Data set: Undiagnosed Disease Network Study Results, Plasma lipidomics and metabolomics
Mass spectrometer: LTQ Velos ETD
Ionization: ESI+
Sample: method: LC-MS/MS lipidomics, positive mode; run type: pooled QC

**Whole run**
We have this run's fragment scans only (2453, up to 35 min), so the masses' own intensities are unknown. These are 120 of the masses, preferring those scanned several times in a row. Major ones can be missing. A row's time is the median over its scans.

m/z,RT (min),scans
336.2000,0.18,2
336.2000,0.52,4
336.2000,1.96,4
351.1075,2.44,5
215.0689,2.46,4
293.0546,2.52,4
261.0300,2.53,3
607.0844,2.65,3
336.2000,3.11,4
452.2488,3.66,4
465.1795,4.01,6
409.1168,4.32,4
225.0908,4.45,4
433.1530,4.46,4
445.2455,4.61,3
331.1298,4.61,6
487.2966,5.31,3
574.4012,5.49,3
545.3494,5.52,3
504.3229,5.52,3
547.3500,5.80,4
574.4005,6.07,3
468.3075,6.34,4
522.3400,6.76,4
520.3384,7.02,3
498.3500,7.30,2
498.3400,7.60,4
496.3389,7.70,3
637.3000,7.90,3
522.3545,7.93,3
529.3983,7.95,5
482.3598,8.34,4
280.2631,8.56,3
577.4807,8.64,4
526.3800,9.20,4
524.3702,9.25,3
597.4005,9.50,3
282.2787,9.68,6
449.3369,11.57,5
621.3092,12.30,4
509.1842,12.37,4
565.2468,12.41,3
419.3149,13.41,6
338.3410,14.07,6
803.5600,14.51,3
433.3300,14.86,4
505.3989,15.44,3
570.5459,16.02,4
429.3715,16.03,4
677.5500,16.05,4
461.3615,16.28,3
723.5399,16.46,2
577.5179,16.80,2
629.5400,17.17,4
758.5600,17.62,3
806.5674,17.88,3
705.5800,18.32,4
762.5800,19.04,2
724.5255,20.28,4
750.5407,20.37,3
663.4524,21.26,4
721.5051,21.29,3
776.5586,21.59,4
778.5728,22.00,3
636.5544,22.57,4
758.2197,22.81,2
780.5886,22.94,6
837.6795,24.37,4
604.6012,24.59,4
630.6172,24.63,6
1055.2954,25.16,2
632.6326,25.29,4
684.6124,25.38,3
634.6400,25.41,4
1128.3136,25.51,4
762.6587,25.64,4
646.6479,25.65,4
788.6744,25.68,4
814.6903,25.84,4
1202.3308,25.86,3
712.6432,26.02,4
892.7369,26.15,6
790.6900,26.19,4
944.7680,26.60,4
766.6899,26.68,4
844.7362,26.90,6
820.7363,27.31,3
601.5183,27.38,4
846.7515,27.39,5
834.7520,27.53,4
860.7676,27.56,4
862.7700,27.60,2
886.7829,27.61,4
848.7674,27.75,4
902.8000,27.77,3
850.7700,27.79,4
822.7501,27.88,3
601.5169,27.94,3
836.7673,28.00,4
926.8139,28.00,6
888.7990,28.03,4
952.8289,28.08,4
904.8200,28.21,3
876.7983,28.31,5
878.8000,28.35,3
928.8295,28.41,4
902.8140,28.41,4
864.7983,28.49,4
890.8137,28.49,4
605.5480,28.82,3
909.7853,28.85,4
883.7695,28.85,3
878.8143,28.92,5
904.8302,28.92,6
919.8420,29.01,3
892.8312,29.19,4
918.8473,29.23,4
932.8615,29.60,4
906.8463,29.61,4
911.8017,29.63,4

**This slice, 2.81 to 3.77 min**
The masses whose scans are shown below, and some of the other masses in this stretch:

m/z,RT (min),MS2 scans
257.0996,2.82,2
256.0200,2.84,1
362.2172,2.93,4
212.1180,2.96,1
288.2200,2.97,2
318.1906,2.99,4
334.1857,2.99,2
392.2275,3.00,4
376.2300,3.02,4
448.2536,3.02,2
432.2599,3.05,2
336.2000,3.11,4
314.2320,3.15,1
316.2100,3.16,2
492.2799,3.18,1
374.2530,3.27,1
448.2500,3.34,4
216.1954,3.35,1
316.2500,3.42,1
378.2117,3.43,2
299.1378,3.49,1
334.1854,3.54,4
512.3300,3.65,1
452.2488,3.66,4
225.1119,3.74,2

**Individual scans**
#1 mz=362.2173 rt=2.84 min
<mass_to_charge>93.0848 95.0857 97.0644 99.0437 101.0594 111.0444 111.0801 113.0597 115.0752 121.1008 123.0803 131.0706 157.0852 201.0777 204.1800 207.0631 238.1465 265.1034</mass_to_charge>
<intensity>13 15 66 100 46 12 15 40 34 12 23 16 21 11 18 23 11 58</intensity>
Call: Ion C17H32NO7+, likely [M+NH4]+ of C17H28O7; structure open. (p = 0.76).
Peaks:
  95.0857 = C7H11+
  97.0644 = C6H9O+
  99.0437 = C5H7O2+
  101.0594 = C5H9O2+
  111.0444 = C6H7O2+
  111.0801 = C7H11O+
  113.0597 = C6H9O2+
  115.0752 = C6H11O2+
  121.1008 = C9H13+
  123.0803 = C8H11O+
  131.0706 = C6H11O3+
  157.0852 = C8H13O3+

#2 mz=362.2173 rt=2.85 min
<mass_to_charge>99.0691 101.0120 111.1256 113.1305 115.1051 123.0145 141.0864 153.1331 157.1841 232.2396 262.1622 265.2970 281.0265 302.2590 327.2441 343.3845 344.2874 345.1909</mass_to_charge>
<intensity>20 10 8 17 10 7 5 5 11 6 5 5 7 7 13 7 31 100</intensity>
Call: Ion C17H32NO7+, likely [M+NH4]+ of C17H28O7; structure open. This scan alone may not settle the call. (p = 0.75).
Peaks:
  345.1909 = C17H29O7+ loss of NH3

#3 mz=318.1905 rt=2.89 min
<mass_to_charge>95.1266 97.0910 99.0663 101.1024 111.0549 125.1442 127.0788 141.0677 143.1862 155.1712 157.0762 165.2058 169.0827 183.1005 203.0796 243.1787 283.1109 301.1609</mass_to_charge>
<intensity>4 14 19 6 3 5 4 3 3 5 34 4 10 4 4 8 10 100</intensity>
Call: Ion formula C15H28NO6+; adduct and structure open. This scan alone may not settle the call.

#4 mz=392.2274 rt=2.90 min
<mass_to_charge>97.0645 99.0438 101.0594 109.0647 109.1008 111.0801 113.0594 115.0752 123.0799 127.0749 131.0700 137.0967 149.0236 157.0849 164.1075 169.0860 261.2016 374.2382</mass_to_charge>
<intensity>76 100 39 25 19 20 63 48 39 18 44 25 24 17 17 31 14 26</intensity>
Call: Ion formula probably C18H34NO8+. (p = 0.64).
Peaks:
  97.0645 = C6H9O+
  99.0438 = C5H7O2+
  101.0594 = C5H9O2+
  109.0647 = C7H9O+
  109.1008 = C8H13+
  111.0801 = C7H11O+
  113.0594 = C6H9O2+
  115.0752 = C6H11O2+
  123.0799 = C8H11O+
  127.0749 = C7H11O2+
  131.0700 = C6H11O3+
  137.0967 = C9H13O+
  149.0236 = C8H5O3+
  157.0849 = C8H13O3+
  164.1075 = C10H14NO+
  169.0860 = C9H13O3+

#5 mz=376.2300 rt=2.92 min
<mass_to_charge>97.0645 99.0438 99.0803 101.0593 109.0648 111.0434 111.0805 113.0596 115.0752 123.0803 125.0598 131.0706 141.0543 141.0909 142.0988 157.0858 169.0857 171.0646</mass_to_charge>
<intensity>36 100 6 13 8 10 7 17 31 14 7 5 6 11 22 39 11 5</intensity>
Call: Ion formula probably C18H34NO7+. Another ion of the same compound would help confirm this. (p = 0.64).
Peaks:
  97.0645 = C6H9O+
  99.0438 = C5H7O2+
  99.0803 = C6H11O+
  101.0593 = C5H9O2+
  109.0648 = C7H9O+
  111.0434 = C6H7O2+
  111.0805 = C7H11O+
  113.0596 = C6H9O2+
  115.0752 = C6H11O2+
  123.0803 = C8H11O+
  125.0598 = C7H9O2+
  131.0706 = C6H11O3+
  141.0543 = C7H9O3+
  141.0909 = C8H13O2+
  157.0858 = C8H13O3+
  169.0857 = C9H13O3+
  171.0646 = C8H11O4+

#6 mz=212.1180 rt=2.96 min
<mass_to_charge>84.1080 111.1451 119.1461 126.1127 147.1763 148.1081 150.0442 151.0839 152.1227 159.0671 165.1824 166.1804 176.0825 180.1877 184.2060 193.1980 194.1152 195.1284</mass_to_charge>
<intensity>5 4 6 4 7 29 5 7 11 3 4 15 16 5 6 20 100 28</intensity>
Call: Ion formula probably C13H14N3+. This scan alone may not settle the call.

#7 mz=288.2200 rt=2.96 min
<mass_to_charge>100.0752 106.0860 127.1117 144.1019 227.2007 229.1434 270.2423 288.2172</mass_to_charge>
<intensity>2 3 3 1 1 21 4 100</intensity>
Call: No confident formula. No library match.

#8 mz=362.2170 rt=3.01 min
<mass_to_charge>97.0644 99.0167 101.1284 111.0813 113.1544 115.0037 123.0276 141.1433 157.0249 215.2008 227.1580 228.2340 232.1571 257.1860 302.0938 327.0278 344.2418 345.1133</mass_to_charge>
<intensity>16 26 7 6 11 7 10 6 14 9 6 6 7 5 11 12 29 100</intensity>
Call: Ion formula C17H32NO7+; adduct and structure open. This scan alone may not settle the call. Much of the strong signal is not assigned to this ion.

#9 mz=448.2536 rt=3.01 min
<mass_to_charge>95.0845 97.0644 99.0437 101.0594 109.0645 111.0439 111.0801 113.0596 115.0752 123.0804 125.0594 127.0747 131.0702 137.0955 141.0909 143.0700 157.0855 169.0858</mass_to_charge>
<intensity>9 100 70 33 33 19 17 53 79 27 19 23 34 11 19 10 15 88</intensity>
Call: Ion formula probably C21H38NO9+. (p = 0.59).
Peaks:
  95.0845 = C7H11+
  97.0644 = C6H9O+
  99.0437 = C5H7O2+
  101.0594 = C5H9O2+
  109.0645 = C7H9O+
  111.0439 = C6H7O2+
  111.0801 = C7H11O+
  113.0596 = C6H9O2+
  115.0752 = C6H11O2+
  123.0804 = C8H11O+
  125.0594 = C7H9O2+
  127.0747 = C7H11O2+
  131.0702 = C6H11O3+
  137.0955 = C9H13O+
  141.0909 = C8H13O2+
  143.0700 = C7H11O3+
  157.0855 = C8H13O3+
  169.0858 = C9H13O3+

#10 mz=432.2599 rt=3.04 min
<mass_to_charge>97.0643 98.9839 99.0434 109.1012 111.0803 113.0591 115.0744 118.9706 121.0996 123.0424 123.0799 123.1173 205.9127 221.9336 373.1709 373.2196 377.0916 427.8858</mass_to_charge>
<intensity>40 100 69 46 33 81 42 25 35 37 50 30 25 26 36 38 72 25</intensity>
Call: By mass alone: 123.1173 C9H15+, 111.0803 C7H11O+, 109.1012 C8H13+. No confident formula. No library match.

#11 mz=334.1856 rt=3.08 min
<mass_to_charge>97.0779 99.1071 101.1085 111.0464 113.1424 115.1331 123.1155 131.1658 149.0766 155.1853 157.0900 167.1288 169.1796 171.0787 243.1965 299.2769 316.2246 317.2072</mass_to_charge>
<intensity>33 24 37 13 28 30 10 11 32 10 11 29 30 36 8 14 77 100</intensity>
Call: Ion formula C15H28NO7+; adduct and structure open. This scan alone may not settle the call. Much of the strong signal is not assigned to this ion.

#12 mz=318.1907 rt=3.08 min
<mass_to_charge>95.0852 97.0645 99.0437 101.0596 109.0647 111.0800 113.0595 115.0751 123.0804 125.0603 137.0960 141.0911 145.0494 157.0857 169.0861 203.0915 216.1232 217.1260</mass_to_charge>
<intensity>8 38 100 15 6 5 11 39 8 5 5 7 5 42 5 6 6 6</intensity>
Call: Ion C15H28NO6+, likely [M+NH4]+ of C15H24O6; structure open. (p = 0.87).
Possible structures for C15H24O6 [M+NH4]+ (probability):
  CC=COC1C(C2COC(C)(C)O2)OC2OC(C)(C)OC21, p=0.11
  other, p=0.89
Peaks:
  95.0852 = C7H11+
  97.0645 = C6H9O+
  99.0437 = C5H7O2+
  101.0596 = C5H9O2+
  109.0647 = C7H9O+
  111.0800 = C7H11O+
  113.0595 = C6H9O2+
  115.0751 = C6H11O2+
  123.0804 = C8H11O+
  125.0603 = C7H9O2+
  137.0960 = C9H13O+
  141.0911 = C8H13O2+
  145.0494 = C6H9O4+
  157.0857 = C8H13O3+
  169.0861 = C9H13O3+
  203.0915 = C9H15O5+
  216.1232 = C10H18NO4+

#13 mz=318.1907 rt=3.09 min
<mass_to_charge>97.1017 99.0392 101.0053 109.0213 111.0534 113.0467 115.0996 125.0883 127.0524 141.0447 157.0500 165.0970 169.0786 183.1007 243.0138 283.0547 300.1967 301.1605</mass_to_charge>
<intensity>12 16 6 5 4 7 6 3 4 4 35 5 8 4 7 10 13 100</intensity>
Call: Ion formula C15H28NO6+; adduct and structure open. This scan alone may not settle the call.

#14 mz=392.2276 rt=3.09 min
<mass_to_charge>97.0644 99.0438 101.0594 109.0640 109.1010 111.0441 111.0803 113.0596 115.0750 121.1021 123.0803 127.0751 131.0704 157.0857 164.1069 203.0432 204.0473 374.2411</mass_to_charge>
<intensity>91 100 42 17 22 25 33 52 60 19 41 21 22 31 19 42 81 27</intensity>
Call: Ion formula probably C19H30N5O4+. This scan alone may not settle the call. (p = 0.66).
Peaks:
  97.0644 = C6H9O+
  99.0438 = C5H7O2+
  101.0594 = C5H9O2+
  109.0640 = C7H9O+
  109.1010 = C8H13+
  111.0441 = C6H7O2+
  111.0803 = C7H11O+
  113.0596 = C6H9O2+
  115.0750 = C6H11O2+
  123.0803 = C8H11O+
  127.0751 = C7H11O2+
  131.0704 = C6H11O3+
  157.0857 = C8H13O3+
  164.1069 = C10H14NO+
  203.0432 = C8H5N5O2+•

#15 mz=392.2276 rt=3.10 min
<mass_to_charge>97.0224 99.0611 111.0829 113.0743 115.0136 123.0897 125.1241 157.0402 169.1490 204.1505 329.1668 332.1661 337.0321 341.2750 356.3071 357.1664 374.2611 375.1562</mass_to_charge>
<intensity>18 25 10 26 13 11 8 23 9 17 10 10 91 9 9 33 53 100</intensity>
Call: Ion formula probably C19H30N5O4+. This scan alone may not settle the call. Much of the strong signal is not assigned to this ion.

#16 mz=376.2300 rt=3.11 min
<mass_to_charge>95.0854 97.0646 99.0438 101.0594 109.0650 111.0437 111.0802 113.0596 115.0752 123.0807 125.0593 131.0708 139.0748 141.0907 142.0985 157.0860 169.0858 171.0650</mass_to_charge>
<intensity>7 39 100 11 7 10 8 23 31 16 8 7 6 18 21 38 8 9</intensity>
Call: Ion formula probably C18H34NO7+. This scan alone may not settle the call. (p = 0.56).
Peaks:
  95.0854 = C7H11+
  97.0646 = C6H9O+
  99.0438 = C5H7O2+
  101.0594 = C5H9O2+
  109.0650 = C7H9O+
  111.0437 = C6H7O2+
  111.0802 = C7H11O+
  113.0596 = C6H9O2+
  115.0752 = C6H11O2+
  123.0807 = C8H11O+
  125.0593 = C7H9O2+
  131.0708 = C6H11O3+
  139.0748 = C8H11O2+
  141.0907 = C8H13O2+
  157.0860 = C8H13O3+
  169.0858 = C9H13O3+
  171.0650 = C8H11O4+

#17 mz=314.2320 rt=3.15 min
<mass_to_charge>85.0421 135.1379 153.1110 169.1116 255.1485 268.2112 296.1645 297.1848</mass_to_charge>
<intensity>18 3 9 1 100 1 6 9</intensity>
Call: Ion formula probably C17H32NO4+. This scan alone may not settle the call.

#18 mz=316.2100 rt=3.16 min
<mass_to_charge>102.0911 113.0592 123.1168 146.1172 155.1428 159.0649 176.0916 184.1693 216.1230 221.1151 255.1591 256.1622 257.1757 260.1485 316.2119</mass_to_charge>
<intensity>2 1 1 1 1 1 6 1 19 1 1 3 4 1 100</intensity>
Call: Ion C16H30NO5+, likely [M+H]+ of C16H29NO5; structure open. (p = 0.77).
Possible structures for C16H29NO5 [M+H]+ (probability):
  COC(=O)CCC(=O)OCCN1C(C)(C)CC(O)CC1(C)C, p=0.37
  C=C(CC(=O)OC)OOCCN1C(C)(C)CC(O)CC1(C)C, p=0.17
  other, p=0.46
Peaks:
  102.0911 = C5H12NO+
  146.1172 = C7H16NO2+
  155.1428 = C10H19O+
  159.0649 = C7H11O4+
  176.0916 = C7H14NO4+
  216.1230 = C10H18NO4+
  255.1591 = C14H23O4+ loss of C2H7NO
  257.1757 = C14H25O4+ loss of C2H5NO
  316.2119 = precursor

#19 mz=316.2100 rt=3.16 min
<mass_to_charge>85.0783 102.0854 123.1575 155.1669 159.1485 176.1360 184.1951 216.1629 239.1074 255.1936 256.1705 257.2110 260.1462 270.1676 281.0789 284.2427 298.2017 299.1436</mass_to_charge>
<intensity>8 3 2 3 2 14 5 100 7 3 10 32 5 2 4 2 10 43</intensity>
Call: Ion formula probably C16H30NO5+. This scan alone may not settle the call.

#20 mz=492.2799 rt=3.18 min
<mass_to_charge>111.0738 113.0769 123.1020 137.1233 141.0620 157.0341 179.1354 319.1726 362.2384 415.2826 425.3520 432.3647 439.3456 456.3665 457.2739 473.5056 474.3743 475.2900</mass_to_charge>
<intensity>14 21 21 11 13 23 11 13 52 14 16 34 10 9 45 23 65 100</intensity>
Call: Ion formula probably C23H42NO10+. This scan alone may not settle the call.

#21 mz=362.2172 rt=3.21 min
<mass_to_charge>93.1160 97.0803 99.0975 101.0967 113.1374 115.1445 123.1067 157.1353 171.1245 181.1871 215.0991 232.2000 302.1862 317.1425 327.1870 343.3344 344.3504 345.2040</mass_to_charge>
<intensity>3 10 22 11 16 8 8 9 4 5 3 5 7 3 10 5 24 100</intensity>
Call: Ion formula probably C17H32NO7+. This scan alone may not settle the call. Much of the strong signal is not assigned to this ion.

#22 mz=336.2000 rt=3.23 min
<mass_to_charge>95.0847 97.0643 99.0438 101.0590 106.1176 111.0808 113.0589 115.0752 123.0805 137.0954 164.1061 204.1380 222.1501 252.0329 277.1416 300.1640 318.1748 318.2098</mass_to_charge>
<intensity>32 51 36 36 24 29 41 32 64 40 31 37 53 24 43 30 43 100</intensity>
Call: Ion formula probably C15H30NO7+. Another ion of the same compound would help confirm this. (p = 0.65).
Peaks:
  95.0847 = C7H11+
  97.0643 = C6H9O+
  99.0438 = C5H7O2+
  101.0590 = C5H9O2+
  111.0808 = C7H11O+
  113.0589 = C6H9O2+
  115.0752 = C6H11O2+
  123.0805 = C8H11O+
  137.0954 = C9H13O+
  164.1061 = C10H14NO+
  204.1380 = C13H18NO+

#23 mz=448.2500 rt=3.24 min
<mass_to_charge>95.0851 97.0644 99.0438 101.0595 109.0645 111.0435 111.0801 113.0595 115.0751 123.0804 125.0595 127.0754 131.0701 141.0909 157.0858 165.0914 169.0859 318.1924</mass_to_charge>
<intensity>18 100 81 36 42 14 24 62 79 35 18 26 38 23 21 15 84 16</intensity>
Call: Ion formula probably C21H38NO9+. (p = 0.59).
Peaks:
  95.0851 = C7H11+
  97.0644 = C6H9O+
  99.0438 = C5H7O2+
  101.0595 = C5H9O2+
  109.0645 = C7H9O+
  111.0435 = C6H7O2+
  111.0801 = C7H11O+
  113.0595 = C6H9O2+
  115.0751 = C6H11O2+
  123.0804 = C8H11O+
  125.0595 = C7H9O2+
  127.0754 = C7H11O2+
  131.0701 = C6H11O3+
  141.0909 = C8H13O2+
  157.0858 = C8H13O3+
  165.0914 = C10H13O2+
  169.0859 = C9H13O3+

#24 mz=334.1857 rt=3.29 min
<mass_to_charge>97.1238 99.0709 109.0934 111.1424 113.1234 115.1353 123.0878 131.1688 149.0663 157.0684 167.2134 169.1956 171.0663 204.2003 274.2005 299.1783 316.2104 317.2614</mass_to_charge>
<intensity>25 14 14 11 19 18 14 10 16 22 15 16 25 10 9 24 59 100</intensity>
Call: Ion formula probably C15H28NO7+. This scan alone may not settle the call. Much of the strong signal is not assigned to this ion.

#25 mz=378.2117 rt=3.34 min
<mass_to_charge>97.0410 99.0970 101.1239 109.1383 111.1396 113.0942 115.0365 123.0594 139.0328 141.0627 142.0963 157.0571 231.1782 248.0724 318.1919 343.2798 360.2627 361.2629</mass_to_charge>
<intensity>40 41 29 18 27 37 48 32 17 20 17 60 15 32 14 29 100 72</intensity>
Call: Ion formula probably C17H32NO8+. This scan alone may not settle the call. Much of the strong signal is not assigned to this ion.

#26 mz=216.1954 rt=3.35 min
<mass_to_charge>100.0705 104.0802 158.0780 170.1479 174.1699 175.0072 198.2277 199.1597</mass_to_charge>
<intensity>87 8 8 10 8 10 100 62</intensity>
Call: Ion formula probably C12H26NO2+.

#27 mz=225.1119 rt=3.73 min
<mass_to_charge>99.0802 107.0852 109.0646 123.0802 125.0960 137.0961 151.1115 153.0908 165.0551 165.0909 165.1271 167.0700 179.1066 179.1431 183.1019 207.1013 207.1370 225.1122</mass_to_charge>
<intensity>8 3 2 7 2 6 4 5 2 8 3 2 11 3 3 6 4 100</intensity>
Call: Ion C12H17O4+, likely [M+H]+ of C12H16O4; structure open. (p = 0.96).
Peaks:
  99.0802 = C6H11O+
  107.0852 = C8H11+
  109.0646 = C7H9O+
  123.0802 = C8H11O+
  125.0960 = C8H13O+
  137.0961 = C9H13O+ loss of C3H4O3
  151.1115 = C10H15O+ loss of C2H2O3
  153.0908 = C9H13O2+ loss of C3H4O2
  165.0551 = C9H9O3+ loss of C3H8O
  165.0909 = C10H13O2+ loss of C2H4O2
  167.0700 = C9H11O3+ loss of C3H6O
  179.1066 = C11H15O2+ loss of CH2O2
  183.1019 = C10H15O3+ loss of C2H2O
  207.1013 = C12H15O3+ loss of H2O
  225.1122 = precursor

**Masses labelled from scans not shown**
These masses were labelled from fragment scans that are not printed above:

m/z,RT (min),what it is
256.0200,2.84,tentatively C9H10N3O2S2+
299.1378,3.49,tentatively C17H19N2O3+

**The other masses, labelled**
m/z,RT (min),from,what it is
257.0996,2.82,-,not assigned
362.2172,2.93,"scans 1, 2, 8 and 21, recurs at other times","probably C17H28O7 [M+NH4]+ (perhaps background, or a peak's tail)"
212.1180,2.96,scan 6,tentatively C13H14N3+
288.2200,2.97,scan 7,not assigned
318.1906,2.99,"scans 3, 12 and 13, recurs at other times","probably C15H24O6 [M+NH4]+ (perhaps background, or a peak's tail)"
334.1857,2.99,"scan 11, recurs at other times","probably C15H28NO7+ (the spectrum may be mixed) (perhaps background, or a peak's tail)"
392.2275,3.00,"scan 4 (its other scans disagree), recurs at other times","tentatively C18H34NO8+ (perhaps background, or a peak's tail)"
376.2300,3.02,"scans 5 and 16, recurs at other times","tentatively C18H34NO7+ (perhaps background, or a peak's tail)"
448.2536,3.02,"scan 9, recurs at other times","tentatively C21H38NO9+ (perhaps background, or a peak's tail)"
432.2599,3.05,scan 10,not assigned
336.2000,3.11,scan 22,tentatively C15H30NO7+
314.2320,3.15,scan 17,tentatively C17H32NO4+
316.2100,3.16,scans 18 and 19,probably C16H29NO5 [M+H]+
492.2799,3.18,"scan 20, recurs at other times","tentatively C23H42NO10+ (perhaps background, or a peak's tail)"
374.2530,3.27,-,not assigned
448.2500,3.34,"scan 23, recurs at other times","tentatively C21H38NO9+ (perhaps background, or a peak's tail)"
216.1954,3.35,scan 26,tentatively C12H26NO2+
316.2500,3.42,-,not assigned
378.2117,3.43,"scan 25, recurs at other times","tentatively C17H32NO8+ (the spectrum may be mixed) (perhaps background, or a peak's tail)"
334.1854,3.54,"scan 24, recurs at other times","tentatively C15H28NO7+ (the spectrum may be mixed) (perhaps background, or a peak's tail)"
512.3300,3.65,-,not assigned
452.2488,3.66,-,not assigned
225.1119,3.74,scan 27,probably C12H16O4 [M+H]+